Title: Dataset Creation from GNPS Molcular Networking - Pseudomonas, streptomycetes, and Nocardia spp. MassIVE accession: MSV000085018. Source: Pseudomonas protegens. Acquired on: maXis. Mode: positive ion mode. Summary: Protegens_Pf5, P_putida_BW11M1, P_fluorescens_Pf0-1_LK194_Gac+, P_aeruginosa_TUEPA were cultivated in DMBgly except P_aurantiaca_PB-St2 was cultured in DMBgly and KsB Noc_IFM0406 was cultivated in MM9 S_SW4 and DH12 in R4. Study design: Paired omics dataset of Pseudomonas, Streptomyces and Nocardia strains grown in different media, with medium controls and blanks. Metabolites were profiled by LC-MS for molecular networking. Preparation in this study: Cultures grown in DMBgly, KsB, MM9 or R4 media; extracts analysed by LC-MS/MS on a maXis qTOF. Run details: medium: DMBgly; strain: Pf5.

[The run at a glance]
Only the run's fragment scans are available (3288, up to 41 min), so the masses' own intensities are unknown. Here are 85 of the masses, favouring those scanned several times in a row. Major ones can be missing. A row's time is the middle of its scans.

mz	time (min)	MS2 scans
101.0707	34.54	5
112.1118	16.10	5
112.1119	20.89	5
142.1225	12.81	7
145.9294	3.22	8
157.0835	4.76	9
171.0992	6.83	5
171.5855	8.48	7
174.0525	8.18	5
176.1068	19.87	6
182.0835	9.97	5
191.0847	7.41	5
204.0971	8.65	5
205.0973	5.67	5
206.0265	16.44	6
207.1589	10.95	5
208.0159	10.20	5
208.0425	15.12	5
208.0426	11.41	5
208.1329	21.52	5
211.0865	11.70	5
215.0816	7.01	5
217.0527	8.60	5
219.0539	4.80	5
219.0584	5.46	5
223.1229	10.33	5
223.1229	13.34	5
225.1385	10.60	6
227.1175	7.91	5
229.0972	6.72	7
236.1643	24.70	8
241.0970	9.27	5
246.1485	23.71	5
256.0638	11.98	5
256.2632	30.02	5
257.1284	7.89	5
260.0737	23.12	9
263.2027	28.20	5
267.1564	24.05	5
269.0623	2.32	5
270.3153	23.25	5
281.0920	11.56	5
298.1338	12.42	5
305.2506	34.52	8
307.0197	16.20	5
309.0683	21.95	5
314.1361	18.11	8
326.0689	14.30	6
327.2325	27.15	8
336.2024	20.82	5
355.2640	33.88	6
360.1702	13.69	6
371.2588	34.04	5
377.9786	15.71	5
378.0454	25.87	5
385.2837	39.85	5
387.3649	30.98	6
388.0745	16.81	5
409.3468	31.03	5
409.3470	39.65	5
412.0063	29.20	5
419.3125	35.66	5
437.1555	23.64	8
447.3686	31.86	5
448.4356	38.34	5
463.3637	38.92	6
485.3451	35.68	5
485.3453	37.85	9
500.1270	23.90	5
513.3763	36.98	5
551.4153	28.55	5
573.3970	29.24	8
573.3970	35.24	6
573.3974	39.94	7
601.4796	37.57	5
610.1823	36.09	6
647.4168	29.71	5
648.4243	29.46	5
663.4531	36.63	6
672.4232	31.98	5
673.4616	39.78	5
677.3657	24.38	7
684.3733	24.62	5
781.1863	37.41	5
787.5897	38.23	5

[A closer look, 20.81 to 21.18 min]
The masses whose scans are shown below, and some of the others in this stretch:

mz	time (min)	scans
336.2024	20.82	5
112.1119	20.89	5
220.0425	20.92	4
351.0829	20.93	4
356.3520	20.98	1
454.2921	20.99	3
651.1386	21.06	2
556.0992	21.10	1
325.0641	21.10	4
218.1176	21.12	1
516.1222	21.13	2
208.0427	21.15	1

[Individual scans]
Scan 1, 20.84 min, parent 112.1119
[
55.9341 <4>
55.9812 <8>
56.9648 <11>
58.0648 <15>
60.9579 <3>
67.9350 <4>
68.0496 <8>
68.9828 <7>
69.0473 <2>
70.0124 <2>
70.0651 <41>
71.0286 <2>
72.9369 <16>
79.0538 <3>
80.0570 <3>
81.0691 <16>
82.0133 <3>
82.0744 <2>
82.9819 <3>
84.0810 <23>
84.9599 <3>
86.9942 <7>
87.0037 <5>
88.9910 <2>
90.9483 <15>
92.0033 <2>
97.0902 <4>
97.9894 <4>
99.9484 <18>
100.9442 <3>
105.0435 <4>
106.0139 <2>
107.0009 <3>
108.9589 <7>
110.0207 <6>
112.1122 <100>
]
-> Ion C7H14N+, likely [M+H]+ of C7H13N; structure open.

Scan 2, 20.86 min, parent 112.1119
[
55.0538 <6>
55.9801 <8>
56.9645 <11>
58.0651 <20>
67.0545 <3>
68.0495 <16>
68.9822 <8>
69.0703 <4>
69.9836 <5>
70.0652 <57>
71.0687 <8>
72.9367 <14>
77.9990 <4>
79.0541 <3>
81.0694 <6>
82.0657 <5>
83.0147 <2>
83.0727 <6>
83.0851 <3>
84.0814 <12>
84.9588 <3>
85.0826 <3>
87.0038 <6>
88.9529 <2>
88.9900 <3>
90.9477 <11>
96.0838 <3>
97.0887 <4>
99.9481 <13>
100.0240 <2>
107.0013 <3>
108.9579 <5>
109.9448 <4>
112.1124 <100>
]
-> Ion C7H14N+, likely [M+H]+ of C7H13N; structure open. Confidence 0.83.
Peak formulas, by exact mass:
  112.1124 precursor
  84.0814 C5H10N+ (loss of C2H4)
  83.0851 C6H11+ (loss of CH3N)
  82.0657 C5H8N+ (loss of C2H6)
  81.0694 C6H9+ (loss of CH5N)
  70.0652 C4H8N+ (loss of C3H6)
  69.0703 C5H9+ (loss of C2H5N)
  68.0495 C4H6N+ (loss of C3H8)
  67.0545 C5H7+ (loss of C2H7N)
  58.0651 C3H8N+ (loss of C4H6)
  55.0538 C4H7+ (loss of C3H7N)

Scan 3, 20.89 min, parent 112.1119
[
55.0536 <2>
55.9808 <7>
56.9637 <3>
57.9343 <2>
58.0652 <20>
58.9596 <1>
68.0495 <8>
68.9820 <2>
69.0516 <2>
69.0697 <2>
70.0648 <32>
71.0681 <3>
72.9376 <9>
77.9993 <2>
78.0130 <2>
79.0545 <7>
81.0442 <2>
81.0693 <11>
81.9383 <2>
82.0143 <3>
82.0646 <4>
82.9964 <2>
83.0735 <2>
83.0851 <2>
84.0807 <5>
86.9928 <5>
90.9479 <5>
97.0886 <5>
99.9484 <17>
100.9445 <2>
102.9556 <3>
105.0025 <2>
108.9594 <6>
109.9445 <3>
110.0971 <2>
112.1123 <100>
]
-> Ion C7H14N+, likely [M+H]+ of C7H13N; structure open. Confidence 0.83.
Peak formulas, by exact mass:
  112.1123 precursor
  84.0807 C5H10N+ (loss of C2H4)
  83.0851 C6H11+ (loss of CH3N)
  82.0646 C5H8N+ (loss of C2H6)
  81.0693 C6H9+ (loss of CH5N)
  70.0648 C4H8N+ (loss of C3H6)
  69.0697 C5H9+ (loss of C2H5N)
  68.0495 C4H6N+ (loss of C3H8)
  58.0652 C3H8N+ (loss of C4H6)
  55.0536 C4H7+ (loss of C3H7N)

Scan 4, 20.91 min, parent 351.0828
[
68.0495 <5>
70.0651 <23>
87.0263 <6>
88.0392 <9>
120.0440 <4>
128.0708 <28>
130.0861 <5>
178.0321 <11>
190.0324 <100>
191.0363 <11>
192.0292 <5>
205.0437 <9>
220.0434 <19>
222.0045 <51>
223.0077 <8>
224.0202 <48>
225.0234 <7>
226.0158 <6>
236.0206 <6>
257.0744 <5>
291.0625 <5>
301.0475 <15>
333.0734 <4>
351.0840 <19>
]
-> Ion C16H19N2O3S2+, likely [M+H]+ of C16H18N2O3S2; structure open. Confidence 0.97.
Peak formulas, by exact mass:
  351.0840 precursor
  333.0734 C16H17N2O2S2+ (loss of H2O)
  301.0475 C15H13N2OS2+
  291.0625 C14H15N2OS2+ (loss of C2H4O2)
  257.0744 C14H13N2OS+ (loss of C2H6O2S)
  236.0206 C11H10NOS2+ (loss of C5H9NO2)
  224.0202 C10H10NOS2+ (loss of C6H9NO2)
  222.0045 C10H8NOS2+ (loss of C6H11NO2)
  220.0434 C11H10NO2S+ (loss of C5H9NOS)
  205.0437 C10H9N2OS+ (loss of C6H10O2S)
  190.0324 C10H8NOS+ (loss of C6H11NO2S)
  178.0321 C9H8NOS+ (loss of C7H11NO2S)
  130.0861 C6H12NO2+
  128.0708 C6H10NO2+
  120.0440 C7H6NO+
  88.0392 C3H6NO2+
  87.0263 C4H7S+
  70.0651 C4H8N+
  68.0495 C4H6N+

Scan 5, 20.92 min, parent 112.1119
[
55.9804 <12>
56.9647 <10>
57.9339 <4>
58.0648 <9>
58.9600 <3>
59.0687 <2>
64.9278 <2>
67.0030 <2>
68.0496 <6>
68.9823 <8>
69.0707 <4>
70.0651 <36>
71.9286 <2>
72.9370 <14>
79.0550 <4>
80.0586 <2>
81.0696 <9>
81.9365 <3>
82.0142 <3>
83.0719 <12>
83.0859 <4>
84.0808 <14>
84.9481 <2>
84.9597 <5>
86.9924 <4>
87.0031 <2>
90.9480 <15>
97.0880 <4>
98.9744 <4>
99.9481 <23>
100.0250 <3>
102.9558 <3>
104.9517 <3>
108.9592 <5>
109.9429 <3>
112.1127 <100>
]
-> Ion C7H14N+, likely [M+H]+ of C7H13N; structure open.

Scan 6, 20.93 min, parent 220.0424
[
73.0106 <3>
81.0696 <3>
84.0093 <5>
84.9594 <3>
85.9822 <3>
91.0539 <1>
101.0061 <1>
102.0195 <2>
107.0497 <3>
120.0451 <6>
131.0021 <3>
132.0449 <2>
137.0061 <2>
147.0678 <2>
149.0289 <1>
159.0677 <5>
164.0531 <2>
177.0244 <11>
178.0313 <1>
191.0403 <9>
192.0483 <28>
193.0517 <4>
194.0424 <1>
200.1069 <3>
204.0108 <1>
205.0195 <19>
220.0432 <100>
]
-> Composition C11H10NO2S+; not identified further. Confidence 0.99.
Peak formulas, by exact mass:
  220.0432 precursor
  205.0195 C10H7NO2S+•
  204.0108 C10H6NO2S+ (loss of CH4)
  192.0483 C10H10NOS+ (loss of CO)
  191.0403 C10H9NOS+•
  177.0244 C9H7NOS+•
  164.0531 C9H10NS+ (loss of C2O2)
  159.0677 C10H9NO+•
  137.0061 C7H5OS+ (loss of C4H5NO)
  132.0449 C8H6NO+ (loss of C3H4OS)
  120.0451 C7H6NO+ (loss of C4H4OS)
  107.0497 C7H7O+ (loss of C4H3NOS)
  101.0061 C4H5OS+ (loss of C7H5NO)
  91.0539 C7H7+ (loss of C4H3NO2S)
  73.0106 C3H5S+ (loss of C8H5NO2)

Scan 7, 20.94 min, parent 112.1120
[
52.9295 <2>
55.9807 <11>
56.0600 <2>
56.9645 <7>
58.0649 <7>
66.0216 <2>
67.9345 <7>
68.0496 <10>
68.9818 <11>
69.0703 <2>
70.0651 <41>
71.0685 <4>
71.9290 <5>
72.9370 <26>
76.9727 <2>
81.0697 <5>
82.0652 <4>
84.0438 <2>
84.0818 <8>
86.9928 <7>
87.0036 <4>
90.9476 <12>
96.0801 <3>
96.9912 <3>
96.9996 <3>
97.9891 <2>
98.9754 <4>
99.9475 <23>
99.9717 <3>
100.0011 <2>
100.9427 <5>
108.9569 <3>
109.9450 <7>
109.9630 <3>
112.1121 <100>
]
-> Ion C7H14N+, likely [M+H]+ of C7H13N; structure open.

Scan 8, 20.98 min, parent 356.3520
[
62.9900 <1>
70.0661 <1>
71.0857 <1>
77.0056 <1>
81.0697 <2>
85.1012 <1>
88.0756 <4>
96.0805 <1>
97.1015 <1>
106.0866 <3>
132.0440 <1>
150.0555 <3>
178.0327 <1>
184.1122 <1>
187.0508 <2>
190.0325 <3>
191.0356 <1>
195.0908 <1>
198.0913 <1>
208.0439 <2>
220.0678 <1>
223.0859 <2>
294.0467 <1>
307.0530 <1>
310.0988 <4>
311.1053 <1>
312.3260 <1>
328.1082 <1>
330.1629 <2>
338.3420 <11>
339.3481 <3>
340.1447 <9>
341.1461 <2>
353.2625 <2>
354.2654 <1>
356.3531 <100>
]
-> Composition C22H46NO2+; not identified further.

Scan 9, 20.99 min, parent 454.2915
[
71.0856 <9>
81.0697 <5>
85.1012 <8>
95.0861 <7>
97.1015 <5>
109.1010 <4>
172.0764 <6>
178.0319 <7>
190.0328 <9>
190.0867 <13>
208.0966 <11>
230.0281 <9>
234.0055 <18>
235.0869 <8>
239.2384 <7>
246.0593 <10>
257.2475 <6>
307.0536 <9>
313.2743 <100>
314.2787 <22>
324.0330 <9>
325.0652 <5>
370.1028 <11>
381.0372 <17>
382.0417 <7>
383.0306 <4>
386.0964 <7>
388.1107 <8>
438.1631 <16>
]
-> lysophosphatidylethanolamine; LPE 16:0; C21H44NO7P; [M+H]+.
Peak formulas, by exact mass:
  313.2743 C19H37O3+ (loss of C2H8NO4P)
  257.2475 C16H33O2+ (loss of C5H12NO5P)
  208.0966 C11H14NO3+
  190.0867 C11H12NO2+
  172.0764 C11H10NO+
  109.1010 C8H13+
  97.1015 C7H13+
  95.0861 C7H11+
  85.1012 C6H13+
  81.0697 C6H9+
  71.0856 C5H11+

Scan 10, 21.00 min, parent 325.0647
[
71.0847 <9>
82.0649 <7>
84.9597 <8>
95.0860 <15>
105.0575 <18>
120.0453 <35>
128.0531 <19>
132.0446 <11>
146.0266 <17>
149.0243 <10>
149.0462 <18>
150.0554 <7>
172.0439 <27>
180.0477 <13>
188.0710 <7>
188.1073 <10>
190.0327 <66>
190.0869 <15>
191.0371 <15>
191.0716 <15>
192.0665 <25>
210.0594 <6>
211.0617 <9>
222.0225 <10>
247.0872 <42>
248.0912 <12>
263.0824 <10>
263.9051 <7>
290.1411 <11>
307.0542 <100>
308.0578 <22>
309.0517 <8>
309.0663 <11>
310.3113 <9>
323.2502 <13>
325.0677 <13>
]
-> Mass differences fit H2O to 307.0542. Low-mass fragments fit 149.0462 C6H5N4O+, 95.0860 C7H11+, 82.0649 C5H8N+.

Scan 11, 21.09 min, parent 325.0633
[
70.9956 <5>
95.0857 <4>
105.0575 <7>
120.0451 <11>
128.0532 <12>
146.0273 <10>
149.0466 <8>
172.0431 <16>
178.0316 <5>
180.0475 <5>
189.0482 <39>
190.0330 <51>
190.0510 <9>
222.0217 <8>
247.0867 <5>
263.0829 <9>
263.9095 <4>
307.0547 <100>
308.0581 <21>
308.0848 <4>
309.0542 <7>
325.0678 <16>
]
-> Formula candidates: C17H13N2O3S+, score 0.86. If right, neutral C17H12N2O3S, [M+H]+. If C17H13N2O3S+: assigned product ions: 307.0547 C17H11N2O2S+, 263.0829 C16H11N2O2+, 247.0867 C16H11N2O+, 222.0217 C10H8NO3S+, 190.0330 C10H8NOS+, 189.0482 C10H9N2S+, 178.0316 C9H8NOS+, 120.0451 C7H6NO+, 70.9956 C3H3S+. Mass differences fit H2O to 307.0547.

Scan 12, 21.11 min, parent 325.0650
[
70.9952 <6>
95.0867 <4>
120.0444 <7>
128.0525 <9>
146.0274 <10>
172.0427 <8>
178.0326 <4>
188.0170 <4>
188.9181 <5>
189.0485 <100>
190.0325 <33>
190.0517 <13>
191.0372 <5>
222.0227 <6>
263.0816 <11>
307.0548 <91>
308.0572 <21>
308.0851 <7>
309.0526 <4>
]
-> Formula candidates: C14H14FN2O4S+, score 0.08. Mass differences fit H2O to 307.0548.

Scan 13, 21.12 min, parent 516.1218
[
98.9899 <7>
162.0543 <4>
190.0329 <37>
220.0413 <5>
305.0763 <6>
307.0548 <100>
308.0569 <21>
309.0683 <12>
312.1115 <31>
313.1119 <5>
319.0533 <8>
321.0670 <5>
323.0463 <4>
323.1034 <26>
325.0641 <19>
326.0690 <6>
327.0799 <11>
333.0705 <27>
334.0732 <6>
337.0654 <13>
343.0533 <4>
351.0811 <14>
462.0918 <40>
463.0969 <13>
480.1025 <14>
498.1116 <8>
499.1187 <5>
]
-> Formula candidates: C27H22N3O6S+, score 0.38. Mass differences fit 2 H2O to 480.1025, 3 H2O to 462.0918.

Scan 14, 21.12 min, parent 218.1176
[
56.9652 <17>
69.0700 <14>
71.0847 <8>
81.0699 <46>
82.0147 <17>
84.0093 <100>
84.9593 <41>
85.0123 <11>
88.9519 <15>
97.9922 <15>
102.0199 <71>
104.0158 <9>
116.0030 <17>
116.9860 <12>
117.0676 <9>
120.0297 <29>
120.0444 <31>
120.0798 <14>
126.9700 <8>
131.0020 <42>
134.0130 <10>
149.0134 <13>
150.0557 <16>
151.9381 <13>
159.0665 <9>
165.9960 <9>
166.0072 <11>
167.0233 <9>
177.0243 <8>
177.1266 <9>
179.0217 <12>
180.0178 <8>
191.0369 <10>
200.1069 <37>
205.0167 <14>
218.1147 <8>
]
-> Best ion formula, uncertain: C13H16NO2+. Some main peaks are unassigned, so the spectrum may be mixed.

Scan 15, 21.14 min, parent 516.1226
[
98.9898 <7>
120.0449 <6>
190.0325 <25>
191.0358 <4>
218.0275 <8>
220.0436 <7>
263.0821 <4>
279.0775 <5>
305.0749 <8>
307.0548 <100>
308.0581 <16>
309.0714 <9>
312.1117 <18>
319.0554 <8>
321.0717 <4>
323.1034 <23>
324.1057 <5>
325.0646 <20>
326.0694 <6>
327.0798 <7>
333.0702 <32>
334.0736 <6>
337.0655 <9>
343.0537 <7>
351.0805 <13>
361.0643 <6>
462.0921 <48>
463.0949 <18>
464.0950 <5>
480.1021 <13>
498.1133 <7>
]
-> Mass differences fit 2 H2O to 480.1021, 3 H2O to 462.0921.

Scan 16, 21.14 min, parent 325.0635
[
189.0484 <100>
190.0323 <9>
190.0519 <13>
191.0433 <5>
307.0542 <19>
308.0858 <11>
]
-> Best ion formula, uncertain: C17H13N2O3S+. The call may need more than this one scan. Confidence 0.51.
Peak formulas, by exact mass:
  307.0542 C17H11N2O2S+ (loss of H2O)
  190.0323 C10H8NOS+ (loss of C7H5NO2)
  189.0484 C10H9N2S+ (loss of C7H4O3)

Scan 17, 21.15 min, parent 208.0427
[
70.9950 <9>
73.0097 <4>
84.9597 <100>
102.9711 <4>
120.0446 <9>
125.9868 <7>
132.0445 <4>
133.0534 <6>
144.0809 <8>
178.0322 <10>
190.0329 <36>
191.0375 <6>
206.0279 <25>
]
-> Ion C10H10NO2S+, likely [M+H]+ of C10H9NO2S; structure open. Some main peaks are unassigned, so the spectrum may be mixed.

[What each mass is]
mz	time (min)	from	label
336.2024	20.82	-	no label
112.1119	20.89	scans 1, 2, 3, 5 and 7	probably C7H13N [M+H]+
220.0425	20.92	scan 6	C11H10NO2S+
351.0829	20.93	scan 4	probably C16H18N2O3S2 [M+H]+
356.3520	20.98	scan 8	probably C22H46NO2+
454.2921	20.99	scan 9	LPE 16:0, C21H44NO7P [M+H]+
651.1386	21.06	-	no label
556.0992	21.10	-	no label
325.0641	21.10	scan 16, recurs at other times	tentatively C17H13N2O3S+ (perhaps background, or a peak's tail)
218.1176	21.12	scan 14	tentatively C13H16NO2+ (the spectrum may be mixed)
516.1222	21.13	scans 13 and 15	no label
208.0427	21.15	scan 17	probably C10H9NO2S [M+H]+ (the spectrum may be mixed)